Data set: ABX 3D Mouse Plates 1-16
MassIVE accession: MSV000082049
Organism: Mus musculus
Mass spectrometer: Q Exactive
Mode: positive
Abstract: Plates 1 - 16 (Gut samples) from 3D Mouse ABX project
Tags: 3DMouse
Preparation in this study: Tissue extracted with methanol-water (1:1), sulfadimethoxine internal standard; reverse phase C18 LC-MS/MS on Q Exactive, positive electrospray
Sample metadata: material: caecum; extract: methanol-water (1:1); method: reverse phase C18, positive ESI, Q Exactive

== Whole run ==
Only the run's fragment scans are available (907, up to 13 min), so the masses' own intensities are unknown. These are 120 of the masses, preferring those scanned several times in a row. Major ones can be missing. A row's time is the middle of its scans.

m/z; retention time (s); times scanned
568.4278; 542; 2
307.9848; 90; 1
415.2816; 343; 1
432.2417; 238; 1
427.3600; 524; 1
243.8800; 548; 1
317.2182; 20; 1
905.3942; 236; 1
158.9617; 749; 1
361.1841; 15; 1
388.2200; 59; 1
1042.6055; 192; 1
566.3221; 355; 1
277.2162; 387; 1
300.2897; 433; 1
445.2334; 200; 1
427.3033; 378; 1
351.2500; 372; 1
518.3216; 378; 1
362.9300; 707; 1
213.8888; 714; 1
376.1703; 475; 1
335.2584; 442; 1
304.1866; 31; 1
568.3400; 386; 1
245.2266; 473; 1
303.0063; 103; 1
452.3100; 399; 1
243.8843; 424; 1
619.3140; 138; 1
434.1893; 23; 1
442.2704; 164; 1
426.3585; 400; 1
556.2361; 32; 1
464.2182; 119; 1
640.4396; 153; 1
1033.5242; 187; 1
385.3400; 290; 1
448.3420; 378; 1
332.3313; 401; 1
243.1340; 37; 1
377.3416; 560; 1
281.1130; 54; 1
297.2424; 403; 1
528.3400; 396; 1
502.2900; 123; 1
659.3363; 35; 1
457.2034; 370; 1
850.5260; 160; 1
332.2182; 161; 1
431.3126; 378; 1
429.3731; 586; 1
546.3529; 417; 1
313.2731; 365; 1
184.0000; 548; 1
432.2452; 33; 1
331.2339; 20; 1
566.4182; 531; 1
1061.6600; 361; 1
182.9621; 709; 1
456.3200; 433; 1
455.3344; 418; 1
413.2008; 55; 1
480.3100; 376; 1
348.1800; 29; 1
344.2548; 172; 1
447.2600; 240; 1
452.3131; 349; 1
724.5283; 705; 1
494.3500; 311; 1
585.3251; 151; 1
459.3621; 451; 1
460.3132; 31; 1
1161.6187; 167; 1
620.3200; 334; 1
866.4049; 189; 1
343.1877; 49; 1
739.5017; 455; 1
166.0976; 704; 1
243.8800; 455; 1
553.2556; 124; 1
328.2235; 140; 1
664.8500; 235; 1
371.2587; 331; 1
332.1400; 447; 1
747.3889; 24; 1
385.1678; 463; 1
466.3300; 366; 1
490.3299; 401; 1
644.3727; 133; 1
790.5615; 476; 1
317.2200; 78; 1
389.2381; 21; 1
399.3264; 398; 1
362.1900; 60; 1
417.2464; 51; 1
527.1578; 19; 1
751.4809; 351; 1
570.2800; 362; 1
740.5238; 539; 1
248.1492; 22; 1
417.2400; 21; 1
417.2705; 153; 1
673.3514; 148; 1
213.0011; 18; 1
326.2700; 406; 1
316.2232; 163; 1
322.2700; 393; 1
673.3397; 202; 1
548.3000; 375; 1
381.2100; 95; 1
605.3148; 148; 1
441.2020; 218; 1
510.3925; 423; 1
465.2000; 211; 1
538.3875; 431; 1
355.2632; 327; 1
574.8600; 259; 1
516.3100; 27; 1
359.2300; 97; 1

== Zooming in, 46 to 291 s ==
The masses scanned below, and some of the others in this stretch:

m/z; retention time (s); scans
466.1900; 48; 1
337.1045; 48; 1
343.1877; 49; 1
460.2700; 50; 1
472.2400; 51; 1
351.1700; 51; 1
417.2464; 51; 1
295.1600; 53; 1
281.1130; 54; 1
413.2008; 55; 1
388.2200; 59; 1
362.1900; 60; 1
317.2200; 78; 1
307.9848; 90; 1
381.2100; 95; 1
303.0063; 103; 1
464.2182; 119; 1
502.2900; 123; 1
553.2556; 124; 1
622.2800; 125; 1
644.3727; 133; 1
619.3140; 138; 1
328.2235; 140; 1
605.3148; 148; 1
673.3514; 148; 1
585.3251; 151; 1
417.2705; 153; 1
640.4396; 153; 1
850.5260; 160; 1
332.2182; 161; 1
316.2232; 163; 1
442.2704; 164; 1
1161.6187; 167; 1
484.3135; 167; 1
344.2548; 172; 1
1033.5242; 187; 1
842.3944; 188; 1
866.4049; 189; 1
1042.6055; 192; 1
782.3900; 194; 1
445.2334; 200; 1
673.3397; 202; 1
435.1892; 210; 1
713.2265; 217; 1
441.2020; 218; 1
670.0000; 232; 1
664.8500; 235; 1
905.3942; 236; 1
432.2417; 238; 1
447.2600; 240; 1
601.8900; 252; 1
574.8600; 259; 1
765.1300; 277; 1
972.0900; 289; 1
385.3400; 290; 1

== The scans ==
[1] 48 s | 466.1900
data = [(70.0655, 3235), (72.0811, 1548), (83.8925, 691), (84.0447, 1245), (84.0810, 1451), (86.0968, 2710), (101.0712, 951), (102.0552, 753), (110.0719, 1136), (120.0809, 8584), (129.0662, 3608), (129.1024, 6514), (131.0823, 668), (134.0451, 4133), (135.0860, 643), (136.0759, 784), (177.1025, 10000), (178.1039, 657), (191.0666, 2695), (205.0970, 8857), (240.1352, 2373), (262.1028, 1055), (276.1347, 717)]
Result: Fragments with one fitting formula: 136.0759 C8H10NO+, 129.1024 C6H13N2O+, 129.0662 C5H9N2O2+, 120.0809 C8H10N+, 102.0552 C4H8NO2+, 101.0712 C4H9N2O+, 86.0968 C5H12N+, 84.0810 C5H10N+, 84.0447 C4H6NO+, 72.0811 C4H10N+, 70.0655 C4H8N+. Formula: undetermined. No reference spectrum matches.

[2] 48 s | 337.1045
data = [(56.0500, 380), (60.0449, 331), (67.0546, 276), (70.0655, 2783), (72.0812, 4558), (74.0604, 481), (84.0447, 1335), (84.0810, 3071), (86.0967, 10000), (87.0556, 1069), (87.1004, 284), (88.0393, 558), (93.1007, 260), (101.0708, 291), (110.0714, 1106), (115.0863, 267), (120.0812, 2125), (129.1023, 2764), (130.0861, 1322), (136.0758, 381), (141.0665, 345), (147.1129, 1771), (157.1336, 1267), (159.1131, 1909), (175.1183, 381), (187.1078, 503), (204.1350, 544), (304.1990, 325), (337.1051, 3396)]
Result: Fragments with one fitting formula: 157.1336 C8H17N2O+, 147.1129 C6H15N2O2+, 129.1023 C6H13N2O+, 120.0812 C8H10N+, 110.0714 C5H8N3+, 88.0393 C3H6NO2+, 87.0556 C3H7N2O+, 86.0967 C5H12N+, 84.0810 C5H10N+, 84.0447 C4H6NO+, 72.0812 C4H10N+, 70.0655 C4H8N+. Candidate ion formulas, none certain: C15H17N2O7+ 0.10. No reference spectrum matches.

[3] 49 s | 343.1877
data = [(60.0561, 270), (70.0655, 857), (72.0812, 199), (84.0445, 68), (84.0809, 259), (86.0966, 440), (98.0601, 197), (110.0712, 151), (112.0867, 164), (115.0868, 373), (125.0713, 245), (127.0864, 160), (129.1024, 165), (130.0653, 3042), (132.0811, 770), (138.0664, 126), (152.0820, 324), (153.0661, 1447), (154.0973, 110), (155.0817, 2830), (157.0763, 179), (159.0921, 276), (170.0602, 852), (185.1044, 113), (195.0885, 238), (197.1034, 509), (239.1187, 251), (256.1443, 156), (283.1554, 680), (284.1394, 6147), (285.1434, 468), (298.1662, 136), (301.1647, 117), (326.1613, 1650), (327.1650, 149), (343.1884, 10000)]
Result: [M+H]+ of C17H22N6O2; a weak lead is NC(N)=NCCCC1NC(=O)C(Cc2c[nH]c3ccccc23)NC1=O or something close to it. Likely class: Indoles and derivatives.
Peaks: 70.0655 C4H8N+; 84.0809 C5H10N+; 86.0966 C5H12N+; 115.0868 C5H11N2O+; 130.0653 C9H8N+; 132.0811 C9H10N+; 152.0820 C7H10N3O+ (loss of C10H13N3O); 153.0661 C7H9N2O2+ (loss of C10H14N4); 155.0817 C7H11N2O2+ (loss of C10H12N4); 159.0921 C10H11N2+ (loss of C7H12N4O2); 170.0602 C11H8NO+ (loss of C6H15N5O); 197.1034 C8H13N4O2+ (loss of C9H10N2); 239.1187 C15H15N2O+ (loss of C2H8N4O); 283.1554 C16H19N4O+ (loss of CH4N2O); 284.1394 C16H18N3O2+ (loss of CH5N3); 326.1613 C17H20N5O2+ (loss of NH3); 343.1884 precursor

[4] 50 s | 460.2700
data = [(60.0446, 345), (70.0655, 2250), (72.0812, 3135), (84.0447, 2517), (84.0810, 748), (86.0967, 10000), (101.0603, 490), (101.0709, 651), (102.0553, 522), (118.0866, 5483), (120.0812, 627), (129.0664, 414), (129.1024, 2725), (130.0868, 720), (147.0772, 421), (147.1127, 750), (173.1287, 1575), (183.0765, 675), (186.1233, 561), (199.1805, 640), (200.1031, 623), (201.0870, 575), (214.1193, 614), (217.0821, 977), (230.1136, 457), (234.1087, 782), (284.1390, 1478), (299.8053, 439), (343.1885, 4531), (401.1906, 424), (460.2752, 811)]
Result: Ion formula probably C26H38NO6+. The call may need more than this one scan.
Peaks: 101.0603 C5H9O2+; 460.2752 precursor

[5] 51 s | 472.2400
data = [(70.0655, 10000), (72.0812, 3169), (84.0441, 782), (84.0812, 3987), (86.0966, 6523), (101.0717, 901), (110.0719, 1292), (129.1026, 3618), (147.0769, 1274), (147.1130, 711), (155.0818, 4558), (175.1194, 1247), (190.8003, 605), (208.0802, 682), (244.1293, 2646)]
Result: Ion formula probably C20H34N5O8+. Likely class: Polypeptides.
Peaks: 70.0655 C4H8N+; 72.0812 C4H10N+; 84.0441 C4H6NO+; 84.0812 C5H10N+; 86.0966 C5H12N+; 101.0717 C4H9N2O+; 110.0719 C5H8N3+; 129.1026 C6H13N2O+; 147.0769 C5H11N2O3+; 147.1130 C6H15N2O2+; 155.0818 C7H11N2O2+; 175.1194 C6H15N4O2+; 244.1293 C10H18N3O4+

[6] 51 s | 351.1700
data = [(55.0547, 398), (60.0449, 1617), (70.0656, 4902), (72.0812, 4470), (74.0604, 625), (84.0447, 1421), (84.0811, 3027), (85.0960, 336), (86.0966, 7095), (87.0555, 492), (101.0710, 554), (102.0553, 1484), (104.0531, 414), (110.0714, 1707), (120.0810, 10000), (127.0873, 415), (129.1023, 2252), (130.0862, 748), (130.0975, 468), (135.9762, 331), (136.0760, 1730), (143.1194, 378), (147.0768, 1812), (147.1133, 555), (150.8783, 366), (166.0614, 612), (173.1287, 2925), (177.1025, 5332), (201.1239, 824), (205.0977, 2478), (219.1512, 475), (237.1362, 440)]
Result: Candidate ion formulas, none certain: C21H23N2O3+ 0.76. The first would be C21H22N2O3 as [M+H]+. Under C21H23N2O3+: assigned product ions: 205.0977 C11H13N2O2+, 201.1239 C9H17N2O3+, 177.1025 C10H13N2O+, 147.1133 C6H15N2O2+, 147.0768 C5H11N2O3+, 136.0760 C8H10NO+, 130.0862 C6H12NO2+, 129.1023 C6H13N2O+, 127.0873 C6H11N2O+, 120.0810 C8H10N+, 102.0553 C4H8NO2+, 101.0710 C4H9N2O+, 87.0555 C3H7N2O+, 86.0966 C5H12N+, 84.0811 C5H10N+, 84.0447 C4H6NO+, 74.0604 C3H8NO+, 72.0812 C4H10N+, 70.0656 C4H8N+, 60.0449 C2H6NO+. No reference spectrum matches.

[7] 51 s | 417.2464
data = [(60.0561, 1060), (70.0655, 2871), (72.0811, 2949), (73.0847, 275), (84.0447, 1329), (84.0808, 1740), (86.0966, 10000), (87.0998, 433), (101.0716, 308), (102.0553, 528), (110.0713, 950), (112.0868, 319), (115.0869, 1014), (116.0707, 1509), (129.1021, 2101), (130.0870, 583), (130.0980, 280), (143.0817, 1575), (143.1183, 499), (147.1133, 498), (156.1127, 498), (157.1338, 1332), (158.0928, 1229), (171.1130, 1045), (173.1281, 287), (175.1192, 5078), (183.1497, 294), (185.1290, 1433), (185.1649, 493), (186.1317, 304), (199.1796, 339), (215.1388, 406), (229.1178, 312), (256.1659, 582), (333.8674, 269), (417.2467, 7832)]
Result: C17H33N6O6+; most likely C17H32N6O6 as [M+H]+. No structure assigned. Likely class: Polypeptides.
Peaks: 70.0655 C4H8N+; 72.0811 C4H10N+; 84.0447 C4H6NO+; 84.0808 C5H10N+; 86.0966 C5H12N+; 102.0553 C4H8NO2+; 110.0713 C5H8N3+; 115.0869 C5H11N2O+; 116.0707 C5H10NO2+; 129.1021 C6H13N2O+; 130.0870 C6H12NO2+; 143.0817 C6H11N2O2+; 143.1183 C7H15N2O+; 147.1133 C6H15N2O2+; 156.1127 C7H14N3O+; 157.1338 C8H17N2O+; 158.0928 C6H12N3O2+; 171.1130 C8H15N2O2+; 175.1192 C6H15N4O2+; 185.1290 C9H17N2O2+; 185.1649 C10H21N2O+; 215.1388 C10H19N2O3+; 256.1659 C12H22N3O3+ (loss of C5H11N3O3); 417.2467 precursor

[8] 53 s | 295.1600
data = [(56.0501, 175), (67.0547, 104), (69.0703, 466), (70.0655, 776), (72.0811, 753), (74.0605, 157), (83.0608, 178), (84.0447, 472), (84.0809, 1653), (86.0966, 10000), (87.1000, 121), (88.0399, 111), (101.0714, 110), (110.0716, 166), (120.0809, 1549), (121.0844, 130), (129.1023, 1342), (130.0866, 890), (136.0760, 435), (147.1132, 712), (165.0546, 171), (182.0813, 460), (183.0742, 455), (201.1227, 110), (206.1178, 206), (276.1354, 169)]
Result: Fragments with one fitting formula: 147.1132 C6H15N2O2+, 130.0866 C6H12NO2+, 129.1023 C6H13N2O+, 120.0809 C8H10N+, 86.0966 C5H12N+, 84.0809 C5H10N+, 72.0811 C4H10N+, 70.0655 C4H8N+. Formula: undetermined. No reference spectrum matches.

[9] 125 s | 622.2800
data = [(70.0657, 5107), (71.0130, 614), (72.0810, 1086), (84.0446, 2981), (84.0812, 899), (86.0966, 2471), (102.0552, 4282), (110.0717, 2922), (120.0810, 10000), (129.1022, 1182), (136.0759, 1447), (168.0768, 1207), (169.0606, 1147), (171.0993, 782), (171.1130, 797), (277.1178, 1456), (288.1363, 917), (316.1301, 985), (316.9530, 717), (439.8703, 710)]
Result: C27H40N7O10+; most likely C27H39N7O10 as [M+H]+. No structure assigned. Likely class: Polypeptides.
Peaks: 70.0657 C4H8N+; 71.0130 C3H3O2+; 72.0810 C4H10N+; 84.0446 C4H6NO+; 84.0812 C5H10N+; 86.0966 C5H12N+; 102.0552 C4H8NO2+; 110.0717 C5H8N3+; 120.0810 C8H10N+; 129.1022 C6H13N2O+; 136.0759 C8H10NO+; 168.0768 C7H10N3O2+; 169.0606 C7H9N2O3+; 171.1130 C8H15N2O2+; 277.1178 C14H17N2O4+
Candidates for C27H39N7O10 [M+H]+, with the chance of each: CC(NC(=O)C(C)NC(=O)C(CCC(=O)O)NC(=O)C(Cc1ccccc1)NC(=O)CNC(=O)C(N)CCC(N)=O)C(=O)O (in silico) 11%; none of these 89%

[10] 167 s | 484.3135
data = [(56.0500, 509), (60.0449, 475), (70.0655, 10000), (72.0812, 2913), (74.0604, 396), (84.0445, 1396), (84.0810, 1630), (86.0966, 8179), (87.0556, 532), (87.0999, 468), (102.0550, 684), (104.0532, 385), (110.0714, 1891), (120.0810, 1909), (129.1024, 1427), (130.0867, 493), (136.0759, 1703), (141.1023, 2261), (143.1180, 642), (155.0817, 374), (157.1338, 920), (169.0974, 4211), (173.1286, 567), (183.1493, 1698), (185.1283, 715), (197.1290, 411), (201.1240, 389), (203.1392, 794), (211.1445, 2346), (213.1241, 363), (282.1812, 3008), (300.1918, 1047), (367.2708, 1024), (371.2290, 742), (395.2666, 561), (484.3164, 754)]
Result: C23H42N5O6+; most likely C23H41N5O6 as [M+H]+. No structure assigned. Likely class: Polypeptides.
Peaks: 56.0500 C3H6N+; 60.0449 C2H6NO+; 70.0655 C4H8N+; 72.0812 C4H10N+; 84.0445 C4H6NO+; 84.0810 C5H10N+; 86.0966 C5H12N+; 87.0556 C3H7N2O+; 102.0550 C4H8NO2+; 110.0714 C5H8N3+; 120.0810 C8H10N+; 129.1024 C6H13N2O+; 130.0867 C6H12NO2+; 136.0759 C8H10NO+; 141.1023 C7H13N2O+; 143.1180 C7H15N2O+; 157.1338 C8H17N2O+; 169.0974 C8H13N2O2+; 173.1286 C8H17N2O2+; 183.1493 C10H19N2O+; 185.1283 C9H17N2O2+; 197.1290 C10H17N2O2+; 203.1392 C9H19N2O3+; 211.1445 C11H19N2O2+; 282.1812 C14H24N3O3+; 300.1918 C14H26N3O4+ (loss of C9H16N2O2); 367.2708 C19H35N4O3+ (loss of C4H7NO3); 371.2290 C17H31N4O5+ (loss of C6H11NO); 395.2666 C20H35N4O4+ (loss of C3H7NO2); 484.3164 precursor
Candidates for C23H41N5O6 [M+H]+, with the chance of each: CCC(C)C(N)C(=O)N1CCCC1C(=O)NC(C)C(=O)NC(C(=O)NC(C)C(=O)O)C(C)CC (in silico) 9%; CCC(C)C(NC(=O)C(C)NC(=O)C1CCCN1C(=O)C(N)CC(C)C)C(=O)NC(C)C(=O)O (in silico) 3%; none of these 88%

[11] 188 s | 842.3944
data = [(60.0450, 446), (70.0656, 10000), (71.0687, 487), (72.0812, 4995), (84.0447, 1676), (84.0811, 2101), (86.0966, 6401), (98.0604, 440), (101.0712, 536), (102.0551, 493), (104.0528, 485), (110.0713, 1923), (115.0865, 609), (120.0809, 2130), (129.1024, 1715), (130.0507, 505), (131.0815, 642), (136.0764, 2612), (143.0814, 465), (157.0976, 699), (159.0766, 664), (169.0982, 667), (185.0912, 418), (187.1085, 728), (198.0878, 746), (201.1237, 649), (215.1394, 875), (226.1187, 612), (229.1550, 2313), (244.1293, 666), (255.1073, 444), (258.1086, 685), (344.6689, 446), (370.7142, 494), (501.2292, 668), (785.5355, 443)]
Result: Fragments with one fitting formula: 159.0766 C6H11N2O3+, 157.0976 C7H13N2O2+, 136.0764 C8H10NO+, 131.0815 C5H11N2O2+, 130.0507 C5H8NO3+, 129.1024 C6H13N2O+, 120.0809 C8H10N+, 115.0865 C5H11N2O+, 110.0713 C5H8N3+, 101.0712 C4H9N2O+, 86.0966 C5H12N+, 84.0811 C5H10N+, 84.0447 C4H6NO+, 72.0812 C4H10N+, 70.0656 C4H8N+. Formula: undetermined. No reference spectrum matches.

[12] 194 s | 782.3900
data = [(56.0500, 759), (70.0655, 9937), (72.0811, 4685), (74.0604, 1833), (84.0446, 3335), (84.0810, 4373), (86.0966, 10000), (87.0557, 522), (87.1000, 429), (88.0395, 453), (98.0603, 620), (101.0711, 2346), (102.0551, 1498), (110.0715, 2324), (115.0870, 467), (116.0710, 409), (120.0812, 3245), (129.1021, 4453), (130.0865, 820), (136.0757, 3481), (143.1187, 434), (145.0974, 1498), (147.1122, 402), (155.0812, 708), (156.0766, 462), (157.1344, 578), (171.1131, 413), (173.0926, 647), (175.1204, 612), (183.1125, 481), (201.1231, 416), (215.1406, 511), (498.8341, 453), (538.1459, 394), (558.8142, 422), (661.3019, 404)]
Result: Fragments with one fitting formula: 173.0926 C7H13N2O3+, 157.1344 C8H17N2O+, 145.0974 C6H13N2O2+, 136.0757 C8H10NO+, 130.0865 C6H12NO2+, 120.0812 C8H10N+, 110.0715 C5H8N3+, 102.0551 C4H8NO2+, 101.0711 C4H9N2O+, 98.0603 C5H8NO+, 87.0557 C3H7N2O+, 86.0966 C5H12N+, 84.0810 C5H10N+, 84.0446 C4H6NO+, 74.0604 C3H8NO+, 72.0811 C4H10N+, 70.0655 C4H8N+, 56.0500 C3H6N+. Formula: undetermined. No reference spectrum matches.

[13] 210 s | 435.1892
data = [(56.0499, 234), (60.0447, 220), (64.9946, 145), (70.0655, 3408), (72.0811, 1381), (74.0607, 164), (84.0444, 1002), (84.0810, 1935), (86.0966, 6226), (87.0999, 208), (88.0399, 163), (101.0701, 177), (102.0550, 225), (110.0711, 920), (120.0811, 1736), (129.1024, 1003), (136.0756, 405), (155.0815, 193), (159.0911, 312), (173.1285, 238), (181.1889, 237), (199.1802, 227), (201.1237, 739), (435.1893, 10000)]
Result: C23H28N2NaO5+; most likely C23H28N2O5 as [M+Na]+. No structure assigned. Likely class: Cinnamic acids and derivatives. This ion alone may not settle the call.
Peaks: 70.0655 C4H8N+; 72.0811 C4H10N+; 84.0444 C4H6NO+; 84.0810 C5H10N+; 86.0966 C5H12N+; 120.0811 C8H10N+; 129.1024 C6H13N2O+; 136.0756 C8H10NO+; 159.0911 C10H11N2+; 201.1237 C9H17N2O3+; 435.1893 precursor

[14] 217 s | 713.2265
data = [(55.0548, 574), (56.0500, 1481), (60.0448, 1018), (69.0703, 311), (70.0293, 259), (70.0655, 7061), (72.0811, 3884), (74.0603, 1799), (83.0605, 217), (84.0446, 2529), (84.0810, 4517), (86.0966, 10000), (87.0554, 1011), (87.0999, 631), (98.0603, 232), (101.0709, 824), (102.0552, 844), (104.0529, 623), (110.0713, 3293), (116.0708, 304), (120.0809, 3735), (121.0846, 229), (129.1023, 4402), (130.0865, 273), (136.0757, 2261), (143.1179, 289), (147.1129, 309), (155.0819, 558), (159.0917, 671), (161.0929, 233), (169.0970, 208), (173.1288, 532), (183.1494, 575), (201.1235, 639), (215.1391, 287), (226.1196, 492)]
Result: Fragments with one fitting formula: 173.1288 C8H17N2O2+, 159.0917 C10H11N2+, 155.0819 C7H11N2O2+, 136.0757 C8H10NO+, 129.1023 C6H13N2O+, 120.0809 C8H10N+, 110.0713 C5H8N3+, 102.0552 C4H8NO2+, 101.0709 C4H9N2O+, 87.0554 C3H7N2O+, 86.0966 C5H12N+, 84.0810 C5H10N+, 84.0446 C4H6NO+, 74.0603 C3H8NO+, 72.0811 C4H10N+, 70.0655 C4H8N+, 60.0448 C2H6NO+, 56.0500 C3H6N+, 55.0548 C4H7+. Candidate ion formulas, none certain: C28H37N6O16+ 0.30. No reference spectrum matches.

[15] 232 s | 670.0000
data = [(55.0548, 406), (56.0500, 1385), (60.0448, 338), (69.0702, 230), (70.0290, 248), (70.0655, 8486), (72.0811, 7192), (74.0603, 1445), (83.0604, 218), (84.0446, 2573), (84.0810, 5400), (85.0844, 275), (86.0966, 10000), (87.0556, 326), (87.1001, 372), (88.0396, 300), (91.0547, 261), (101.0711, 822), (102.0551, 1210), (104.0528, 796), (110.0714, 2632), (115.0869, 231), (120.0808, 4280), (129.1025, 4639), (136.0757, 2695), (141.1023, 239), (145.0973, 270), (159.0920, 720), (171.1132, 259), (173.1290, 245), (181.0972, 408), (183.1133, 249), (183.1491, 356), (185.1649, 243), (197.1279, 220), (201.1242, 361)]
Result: Fragments with one fitting formula: 159.0920 C10H11N2+, 136.0757 C8H10NO+, 129.1025 C6H13N2O+, 120.0808 C8H10N+, 110.0714 C5H8N3+, 102.0551 C4H8NO2+, 101.0711 C4H9N2O+, 86.0966 C5H12N+, 84.0810 C5H10N+, 84.0446 C4H6NO+, 74.0603 C3H8NO+, 72.0811 C4H10N+, 70.0655 C4H8N+, 56.0500 C3H6N+. Formula: undetermined. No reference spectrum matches.

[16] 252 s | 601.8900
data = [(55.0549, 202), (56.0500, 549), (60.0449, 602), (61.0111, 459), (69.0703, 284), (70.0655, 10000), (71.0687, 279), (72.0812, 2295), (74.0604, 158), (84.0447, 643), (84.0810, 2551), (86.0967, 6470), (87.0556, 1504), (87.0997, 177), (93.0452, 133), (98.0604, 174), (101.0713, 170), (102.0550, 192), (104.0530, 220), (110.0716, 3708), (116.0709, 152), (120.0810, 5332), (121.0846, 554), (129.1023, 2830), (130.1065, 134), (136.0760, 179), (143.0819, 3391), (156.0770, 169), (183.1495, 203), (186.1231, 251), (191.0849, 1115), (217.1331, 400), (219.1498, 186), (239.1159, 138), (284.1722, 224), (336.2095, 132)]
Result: Fragments with one fitting formula: 143.0819 C6H11N2O2+, 129.1023 C6H13N2O+, 120.0810 C8H10N+, 110.0716 C5H8N3+, 87.0556 C3H7N2O+, 86.0967 C5H12N+, 84.0810 C5H10N+, 84.0447 C4H6NO+, 72.0812 C4H10N+, 70.0655 C4H8N+, 60.0449 C2H6NO+, 56.0500 C3H6N+. Formula: undetermined. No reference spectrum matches.

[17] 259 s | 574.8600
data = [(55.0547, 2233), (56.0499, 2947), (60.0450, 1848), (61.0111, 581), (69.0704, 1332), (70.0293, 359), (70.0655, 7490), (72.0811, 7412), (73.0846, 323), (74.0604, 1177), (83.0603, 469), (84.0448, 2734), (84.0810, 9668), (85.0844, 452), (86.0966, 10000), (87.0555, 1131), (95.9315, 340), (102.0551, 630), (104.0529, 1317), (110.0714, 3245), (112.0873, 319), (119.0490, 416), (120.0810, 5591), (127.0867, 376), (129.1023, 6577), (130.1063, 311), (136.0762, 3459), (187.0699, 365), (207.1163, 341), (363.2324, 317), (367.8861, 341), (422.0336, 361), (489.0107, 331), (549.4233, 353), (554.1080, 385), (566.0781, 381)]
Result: Fragments with one fitting formula: 136.0762 C8H10NO+, 129.1023 C6H13N2O+, 120.0810 C8H10N+, 110.0714 C5H8N3+, 102.0551 C4H8NO2+, 87.0555 C3H7N2O+, 86.0966 C5H12N+, 84.0810 C5H10N+, 84.0448 C4H6NO+, 74.0604 C3H8NO+, 72.0811 C4H10N+, 70.0655 C4H8N+, 69.0704 C5H9+, 60.0450 C2H6NO+, 56.0499 C3H6N+, 55.0547 C4H7+. Formula: undetermined. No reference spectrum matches.

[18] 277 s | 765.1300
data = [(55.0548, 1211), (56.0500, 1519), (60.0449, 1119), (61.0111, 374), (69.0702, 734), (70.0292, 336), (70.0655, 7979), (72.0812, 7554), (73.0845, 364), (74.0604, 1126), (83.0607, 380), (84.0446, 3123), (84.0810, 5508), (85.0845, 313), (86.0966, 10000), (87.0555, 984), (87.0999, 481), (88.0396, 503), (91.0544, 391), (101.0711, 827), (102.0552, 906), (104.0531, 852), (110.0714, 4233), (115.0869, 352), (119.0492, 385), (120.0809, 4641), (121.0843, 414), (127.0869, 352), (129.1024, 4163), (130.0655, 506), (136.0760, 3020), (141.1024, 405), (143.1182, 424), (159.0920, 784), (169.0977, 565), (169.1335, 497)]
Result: Fragments with one fitting formula: 169.0977 C8H13N2O2+, 159.0920 C10H11N2+, 136.0760 C8H10NO+, 130.0655 C9H8N+, 129.1024 C6H13N2O+, 120.0809 C8H10N+, 110.0714 C5H8N3+, 102.0552 C4H8NO2+, 101.0711 C4H9N2O+, 88.0396 C3H6NO2+, 87.0555 C3H7N2O+, 86.0966 C5H12N+, 84.0810 C5H10N+, 84.0446 C4H6NO+, 74.0604 C3H8NO+, 72.0812 C4H10N+, 70.0655 C4H8N+, 69.0702 C5H9+, 60.0449 C2H6NO+, 56.0500 C3H6N+, 55.0548 C4H7+. Formula: undetermined. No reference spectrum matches.

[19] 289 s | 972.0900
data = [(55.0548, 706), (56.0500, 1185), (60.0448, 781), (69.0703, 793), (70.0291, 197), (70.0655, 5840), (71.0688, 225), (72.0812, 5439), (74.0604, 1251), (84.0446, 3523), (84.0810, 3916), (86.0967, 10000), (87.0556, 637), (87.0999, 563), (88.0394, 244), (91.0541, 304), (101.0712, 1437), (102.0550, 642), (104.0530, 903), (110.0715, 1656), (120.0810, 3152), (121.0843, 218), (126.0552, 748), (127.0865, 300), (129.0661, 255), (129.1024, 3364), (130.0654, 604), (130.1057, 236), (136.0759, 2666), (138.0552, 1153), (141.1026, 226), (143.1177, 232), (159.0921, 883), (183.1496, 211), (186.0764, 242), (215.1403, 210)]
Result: Fragments with one fitting formula: 159.0921 C10H11N2+, 138.0552 C7H8NO2+, 136.0759 C8H10NO+, 130.0654 C9H8N+, 129.1024 C6H13N2O+, 126.0552 C6H8NO2+, 120.0810 C8H10N+, 110.0715 C5H8N3+, 102.0550 C4H8NO2+, 101.0712 C4H9N2O+, 87.0556 C3H7N2O+, 86.0967 C5H12N+, 84.0810 C5H10N+, 84.0446 C4H6NO+, 74.0604 C3H8NO+, 72.0812 C4H10N+, 70.0655 C4H8N+, 69.0703 C5H9+, 60.0448 C2H6NO+, 56.0500 C3H6N+, 55.0548 C4H7+. Formula: undetermined. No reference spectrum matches.

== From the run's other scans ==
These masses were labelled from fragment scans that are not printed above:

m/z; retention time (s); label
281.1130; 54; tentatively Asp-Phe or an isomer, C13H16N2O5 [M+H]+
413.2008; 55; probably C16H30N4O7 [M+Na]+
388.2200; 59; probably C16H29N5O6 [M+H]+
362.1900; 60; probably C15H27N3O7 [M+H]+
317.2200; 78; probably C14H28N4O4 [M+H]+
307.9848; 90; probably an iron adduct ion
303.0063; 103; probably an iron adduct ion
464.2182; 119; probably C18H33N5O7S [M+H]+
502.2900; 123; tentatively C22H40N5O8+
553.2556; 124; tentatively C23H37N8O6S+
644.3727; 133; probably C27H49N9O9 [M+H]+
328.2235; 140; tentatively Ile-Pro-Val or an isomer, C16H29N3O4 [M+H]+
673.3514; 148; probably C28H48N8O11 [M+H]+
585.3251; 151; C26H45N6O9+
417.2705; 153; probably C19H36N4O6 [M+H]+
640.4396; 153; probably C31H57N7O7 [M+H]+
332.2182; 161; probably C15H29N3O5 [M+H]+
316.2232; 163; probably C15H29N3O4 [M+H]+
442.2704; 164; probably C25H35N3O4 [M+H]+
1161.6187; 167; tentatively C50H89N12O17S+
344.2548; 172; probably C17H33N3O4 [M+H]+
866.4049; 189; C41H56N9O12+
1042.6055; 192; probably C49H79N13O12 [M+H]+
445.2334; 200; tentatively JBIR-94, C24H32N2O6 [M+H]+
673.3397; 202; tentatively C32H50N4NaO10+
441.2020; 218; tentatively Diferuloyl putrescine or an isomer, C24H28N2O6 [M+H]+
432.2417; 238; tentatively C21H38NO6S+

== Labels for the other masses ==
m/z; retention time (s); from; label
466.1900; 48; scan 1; no label
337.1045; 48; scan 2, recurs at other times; no label (perhaps background, or a peak's tail)
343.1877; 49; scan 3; tentatively NC(N)=NCCCC1NC(=O)C(Cc2c[nH]c3ccccc23)NC1=O or an isomer, C17H22N6O2 [M+H]+
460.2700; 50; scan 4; tentatively C26H38NO6+
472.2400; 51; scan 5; tentatively C20H34N5O8+
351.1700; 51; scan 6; no label
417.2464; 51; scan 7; probably C17H32N6O6 [M+H]+
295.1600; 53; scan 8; no label
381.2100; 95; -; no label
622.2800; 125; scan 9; probably C27H39N7O10 [M+H]+
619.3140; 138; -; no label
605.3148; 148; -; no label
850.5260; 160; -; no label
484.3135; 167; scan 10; probably C23H41N5O6 [M+H]+
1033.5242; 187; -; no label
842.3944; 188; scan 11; no label
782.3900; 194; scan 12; no label
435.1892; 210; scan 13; probably C23H28N2O5 [M+Na]+
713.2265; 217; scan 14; no label
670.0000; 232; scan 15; no label
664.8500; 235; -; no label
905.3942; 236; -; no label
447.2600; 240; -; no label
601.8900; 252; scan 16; no label
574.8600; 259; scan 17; no label
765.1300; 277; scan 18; no label
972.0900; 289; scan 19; no label
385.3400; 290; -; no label